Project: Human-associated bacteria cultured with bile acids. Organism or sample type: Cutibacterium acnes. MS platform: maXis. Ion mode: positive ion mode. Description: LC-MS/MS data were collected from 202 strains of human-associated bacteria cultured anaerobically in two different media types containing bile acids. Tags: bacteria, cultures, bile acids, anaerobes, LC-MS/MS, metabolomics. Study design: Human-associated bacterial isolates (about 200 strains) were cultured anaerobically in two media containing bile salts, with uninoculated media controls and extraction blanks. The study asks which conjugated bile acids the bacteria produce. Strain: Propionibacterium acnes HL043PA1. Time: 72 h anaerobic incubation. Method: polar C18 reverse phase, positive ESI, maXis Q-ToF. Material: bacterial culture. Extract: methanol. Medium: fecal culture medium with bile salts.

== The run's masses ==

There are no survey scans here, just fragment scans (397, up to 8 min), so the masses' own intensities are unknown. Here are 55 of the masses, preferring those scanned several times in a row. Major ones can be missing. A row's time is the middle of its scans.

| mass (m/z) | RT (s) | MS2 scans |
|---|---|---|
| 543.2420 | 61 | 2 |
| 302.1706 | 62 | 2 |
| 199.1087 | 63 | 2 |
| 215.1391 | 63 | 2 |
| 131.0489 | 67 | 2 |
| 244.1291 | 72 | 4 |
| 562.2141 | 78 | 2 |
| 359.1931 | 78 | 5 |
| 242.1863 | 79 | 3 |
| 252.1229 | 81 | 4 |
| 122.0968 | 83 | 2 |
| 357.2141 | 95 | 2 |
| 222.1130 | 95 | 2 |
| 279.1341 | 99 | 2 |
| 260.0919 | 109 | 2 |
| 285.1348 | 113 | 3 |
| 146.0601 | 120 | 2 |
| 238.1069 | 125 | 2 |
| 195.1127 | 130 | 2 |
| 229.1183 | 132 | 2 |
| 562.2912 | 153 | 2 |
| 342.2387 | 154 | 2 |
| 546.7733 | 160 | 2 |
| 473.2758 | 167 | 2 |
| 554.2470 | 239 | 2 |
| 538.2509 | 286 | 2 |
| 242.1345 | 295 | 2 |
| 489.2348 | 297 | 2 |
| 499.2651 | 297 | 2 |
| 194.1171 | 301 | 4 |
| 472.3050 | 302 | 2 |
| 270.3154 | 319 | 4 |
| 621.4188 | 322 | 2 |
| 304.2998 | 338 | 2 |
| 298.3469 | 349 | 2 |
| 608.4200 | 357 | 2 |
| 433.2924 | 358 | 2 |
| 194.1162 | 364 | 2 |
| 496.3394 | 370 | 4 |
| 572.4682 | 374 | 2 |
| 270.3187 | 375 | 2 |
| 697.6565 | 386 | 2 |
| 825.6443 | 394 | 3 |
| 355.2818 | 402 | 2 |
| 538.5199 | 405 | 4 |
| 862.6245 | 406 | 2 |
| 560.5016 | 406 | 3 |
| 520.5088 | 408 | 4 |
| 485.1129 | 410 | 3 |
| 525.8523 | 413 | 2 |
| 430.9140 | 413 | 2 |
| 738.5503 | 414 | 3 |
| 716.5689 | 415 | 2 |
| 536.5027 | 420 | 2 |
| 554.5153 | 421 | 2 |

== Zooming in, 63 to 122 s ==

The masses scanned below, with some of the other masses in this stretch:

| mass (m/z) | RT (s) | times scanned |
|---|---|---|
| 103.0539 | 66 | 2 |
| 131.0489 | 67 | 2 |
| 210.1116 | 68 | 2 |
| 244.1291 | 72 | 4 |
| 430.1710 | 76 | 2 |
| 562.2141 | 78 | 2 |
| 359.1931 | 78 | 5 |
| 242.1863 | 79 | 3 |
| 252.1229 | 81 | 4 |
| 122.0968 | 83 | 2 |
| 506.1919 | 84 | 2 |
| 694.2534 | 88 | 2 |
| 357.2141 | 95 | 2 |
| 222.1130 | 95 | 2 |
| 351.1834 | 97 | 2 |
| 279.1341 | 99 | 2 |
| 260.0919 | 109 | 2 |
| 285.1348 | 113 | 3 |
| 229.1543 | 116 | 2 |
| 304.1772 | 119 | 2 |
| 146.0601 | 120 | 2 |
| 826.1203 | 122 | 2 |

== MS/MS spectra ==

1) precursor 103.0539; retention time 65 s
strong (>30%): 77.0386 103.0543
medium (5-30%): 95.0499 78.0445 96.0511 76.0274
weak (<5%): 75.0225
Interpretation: Composition C8H7+; not identified further. Confidence 0.99.
Peaks:
77.0386 C6H5+ loss of C2H2
103.0543 C8H7+ (precursor)

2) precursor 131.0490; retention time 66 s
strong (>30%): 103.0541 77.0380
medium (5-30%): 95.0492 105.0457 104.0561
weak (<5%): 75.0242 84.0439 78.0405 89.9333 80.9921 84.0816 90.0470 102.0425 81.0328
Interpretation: Composition C9H7O+; not identified further. Confidence 1.00.
Peaks:
77.0380 C6H5+ loss of C3H2O
103.0541 C8H7+ loss of CO

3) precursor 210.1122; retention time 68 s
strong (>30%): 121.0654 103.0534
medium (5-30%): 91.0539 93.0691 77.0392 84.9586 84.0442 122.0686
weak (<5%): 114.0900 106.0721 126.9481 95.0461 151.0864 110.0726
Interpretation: Composition C11H16NO3+; not identified further. Confidence 1.00.
Peaks:
77.0392 C6H5+
84.0442 C4H6NO+
91.0539 C7H7+
93.0691 C7H9+
103.0534 C8H7+
121.0654 C8H9O+ loss of C3H7NO2

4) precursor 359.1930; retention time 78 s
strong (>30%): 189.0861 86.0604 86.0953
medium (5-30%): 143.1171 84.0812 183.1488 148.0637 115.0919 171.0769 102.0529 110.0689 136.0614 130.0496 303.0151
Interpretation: Likely formula C15H26N4O6 ([M+H]+, ion C15H27N4O6+). Confidence 0.90. Class: Carboxylic acids and derivatives.
Peaks:
84.0812 C5H10N+
86.0604 C4H8NO+
130.0496 C5H8NO3+
143.1171 C7H15N2O+
171.0769 C7H11N2O3+
183.1488 C10H19N2O+
189.0861 C7H13N2O4+
Structure candidates for C15H26N4O6 [M+H]+, most likely first:
CC(C)CC(NC(=O)CN)C(=O)N1CC(O)CC1C(=O)NCC(=O)O (in silico): 10%
CCC(C)C(NC(=O)CN)C(=O)N1CC(O)CC1C(=O)NCC(=O)O (in silico): 4%
other: 86%

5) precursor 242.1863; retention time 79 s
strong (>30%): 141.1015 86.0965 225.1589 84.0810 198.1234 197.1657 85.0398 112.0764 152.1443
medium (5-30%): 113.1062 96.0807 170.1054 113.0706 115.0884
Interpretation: Likely formula C12H23N3O2 ([M+H]+, ion C12H24N3O2+). Confidence 0.82. Class: Carboxylic acids and derivatives.
Peaks:
84.0810 C5H10N+
85.0398 C3H5N2O+
86.0965 C5H12N+
96.0807 C6H10N+
112.0764 C6H10NO+
113.0706 C5H9N2O+
141.1015 C7H13N2O+
197.1657 C11H21N2O+ loss of CH3NO
198.1234 C9H16N3O2+ loss of C3H8
225.1589 C12H21N2O2+ loss of NH3
Structure candidates for C12H23N3O2 [M+H]+, most likely first:
3-(4-aminobutyl)-6-(2-methylpropyl)piperazine-2,5-dione, CC(C)CC1NC(=O)C(CCCCN)NC1=O: 27%
3-(4-aminobutyl)-6-[(2S)-butan-2-yl]piperazine-2,5-dione, CCC(C)C1NC(=O)C(CCCCN)NC1=O (in silico): 8%
other: 65%

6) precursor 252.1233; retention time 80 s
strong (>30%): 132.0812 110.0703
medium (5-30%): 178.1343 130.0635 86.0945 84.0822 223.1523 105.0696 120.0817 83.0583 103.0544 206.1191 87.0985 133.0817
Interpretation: Composition C13H18NO4+; not identified further. Confidence 0.94.
Peaks:
103.0544 C8H7+
105.0696 C8H9+
120.0817 C8H10N+
132.0812 C9H10N+
178.1343 C12H18O+•

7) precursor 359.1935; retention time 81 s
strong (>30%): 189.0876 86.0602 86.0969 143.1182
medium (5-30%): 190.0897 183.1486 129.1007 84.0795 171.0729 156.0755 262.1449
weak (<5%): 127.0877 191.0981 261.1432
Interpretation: Likely formula C15H26N4O6 ([M+H]+, ion C15H27N4O6+). Confidence 0.94. Class: Carboxylic acids and derivatives.
Peaks:
86.0602 C4H8NO+
86.0969 C5H12N+
143.1182 C7H15N2O+
183.1486 C10H19N2O+
189.0876 C7H13N2O4+
261.1432 C11H21N2O5+ loss of C4H6N2O
Structure candidates for C15H26N4O6 [M+H]+, most likely first:
CC(C)CC(NC(=O)CN)C(=O)N1CC(O)CC1C(=O)NCC(=O)O (in silico): 10%
CCC(C)C(NC(=O)CN)C(=O)N1CC(O)CC1C(=O)NCC(=O)O (in silico): 4%
other: 86%

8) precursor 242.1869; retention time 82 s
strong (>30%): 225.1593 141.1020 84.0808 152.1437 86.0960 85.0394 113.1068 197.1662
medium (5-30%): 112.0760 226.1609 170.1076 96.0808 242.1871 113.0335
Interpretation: Likely formula C12H23N3O2 ([M+H]+, ion C12H24N3O2+). Confidence 0.85. Class: Carboxylic acids and derivatives.
Peaks:
84.0808 C5H10N+
85.0394 C3H5N2O+
86.0960 C5H12N+
96.0808 C6H10N+
112.0760 C6H10NO+
113.0335 C4H5N2O2+
113.1068 C6H13N2+
141.1020 C7H13N2O+
152.1437 C10H18N+ loss of C2H6N2O2
225.1593 C12H21N2O2+ loss of NH3
242.1871 C12H24N3O2+ (precursor)
Structure candidates for C12H23N3O2 [M+H]+, most likely first:
3-(4-aminobutyl)-6-(2-methylpropyl)piperazine-2,5-dione, CC(C)CC1NC(=O)C(CCCCN)NC1=O: 27%
3-(4-aminobutyl)-6-[(2S)-butan-2-yl]piperazine-2,5-dione, CCC(C)C1NC(=O)C(CCCCN)NC1=O (in silico): 8%
other: 65%

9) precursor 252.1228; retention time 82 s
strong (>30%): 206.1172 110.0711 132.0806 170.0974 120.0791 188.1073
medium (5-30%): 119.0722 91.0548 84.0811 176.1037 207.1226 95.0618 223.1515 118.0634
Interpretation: Likely formula C13H17NO4 ([M+H]+, ion C13H18NO4+). Confidence 0.93. Class: Carboxylic acids and derivatives.
Peaks:
84.0811 C5H10N+
91.0548 C7H7+
119.0722 C8H9N+•
132.0806 C9H10N+
188.1073 C12H14NO+ loss of CH2O2 + H2O
206.1172 C12H16NO2+ loss of CH2O2
Structure candidates for C13H17NO4 [M+H]+, most likely first:
O=C(O)C1CC(O)CN1CC(O)c1ccccc1: 7%
O=C(O)C(Cc1ccccc1)NCC(O)C1CO1 (in silico): 3%
other: 90%

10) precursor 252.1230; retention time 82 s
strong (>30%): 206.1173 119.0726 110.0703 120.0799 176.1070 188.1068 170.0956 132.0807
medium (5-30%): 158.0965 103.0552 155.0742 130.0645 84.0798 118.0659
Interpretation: Likely formula C13H17NO4 ([M+H]+, ion C13H18NO4+). Confidence 0.96. Class: Carboxylic acids and derivatives.
Peaks:
84.0798 C5H10N+
118.0659 C8H8N+
119.0726 C8H9N+•
120.0799 C8H10N+
130.0645 C9H8N+
132.0807 C9H10N+
158.0965 C11H12N+ loss of C2H6O4
170.0956 C12H12N+
176.1070 C11H14NO+ loss of C2H4O3
188.1068 C12H14NO+ loss of CH2O2 + H2O
206.1173 C12H16NO2+ loss of CH2O2
Structure candidates for C13H17NO4 [M+H]+, most likely first:
O=C(O)C1CC(O)CN1CC(O)c1ccccc1: 7%
O=C(O)C(Cc1ccccc1)NCC(O)C1CO1 (in silico): 3%
other: 90%

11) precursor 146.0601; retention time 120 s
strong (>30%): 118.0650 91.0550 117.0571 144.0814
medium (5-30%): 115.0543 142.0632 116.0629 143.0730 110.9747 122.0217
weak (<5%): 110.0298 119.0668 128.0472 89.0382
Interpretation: Composition C9H8NO+; not identified further. Confidence 1.00. Class: Indoles and derivatives. May be an in-source fragment.
Peaks:
91.0550 C7H7+ loss of C2HNO
117.0571 C8H7N+•
118.0650 C8H8N+ loss of CO

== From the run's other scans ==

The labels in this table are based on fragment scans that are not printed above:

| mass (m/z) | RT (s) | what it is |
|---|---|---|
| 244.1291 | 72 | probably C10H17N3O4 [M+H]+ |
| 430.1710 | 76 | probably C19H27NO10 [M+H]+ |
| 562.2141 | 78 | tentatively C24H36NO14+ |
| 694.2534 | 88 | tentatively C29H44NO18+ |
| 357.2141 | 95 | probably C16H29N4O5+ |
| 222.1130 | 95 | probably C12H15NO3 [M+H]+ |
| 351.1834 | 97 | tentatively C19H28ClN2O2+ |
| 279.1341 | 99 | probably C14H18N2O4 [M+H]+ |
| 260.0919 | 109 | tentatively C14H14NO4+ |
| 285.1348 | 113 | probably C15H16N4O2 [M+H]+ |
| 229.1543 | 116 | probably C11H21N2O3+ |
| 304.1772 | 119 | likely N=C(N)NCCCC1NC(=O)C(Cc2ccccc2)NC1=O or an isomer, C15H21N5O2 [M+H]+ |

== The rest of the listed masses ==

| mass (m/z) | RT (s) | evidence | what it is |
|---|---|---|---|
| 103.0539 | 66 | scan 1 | C8H7+ |
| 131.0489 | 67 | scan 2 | C9H7O+ |
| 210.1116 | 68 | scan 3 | C11H16NO3+ |
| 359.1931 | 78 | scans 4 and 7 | probably C15H26N4O6 [M+H]+ |
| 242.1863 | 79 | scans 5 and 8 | probably C12H23N3O2 [M+H]+ |
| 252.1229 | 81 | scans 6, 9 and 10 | probably C13H17NO4 [M+H]+ |
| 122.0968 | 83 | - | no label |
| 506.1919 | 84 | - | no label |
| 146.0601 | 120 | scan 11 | C9H8NO+ |
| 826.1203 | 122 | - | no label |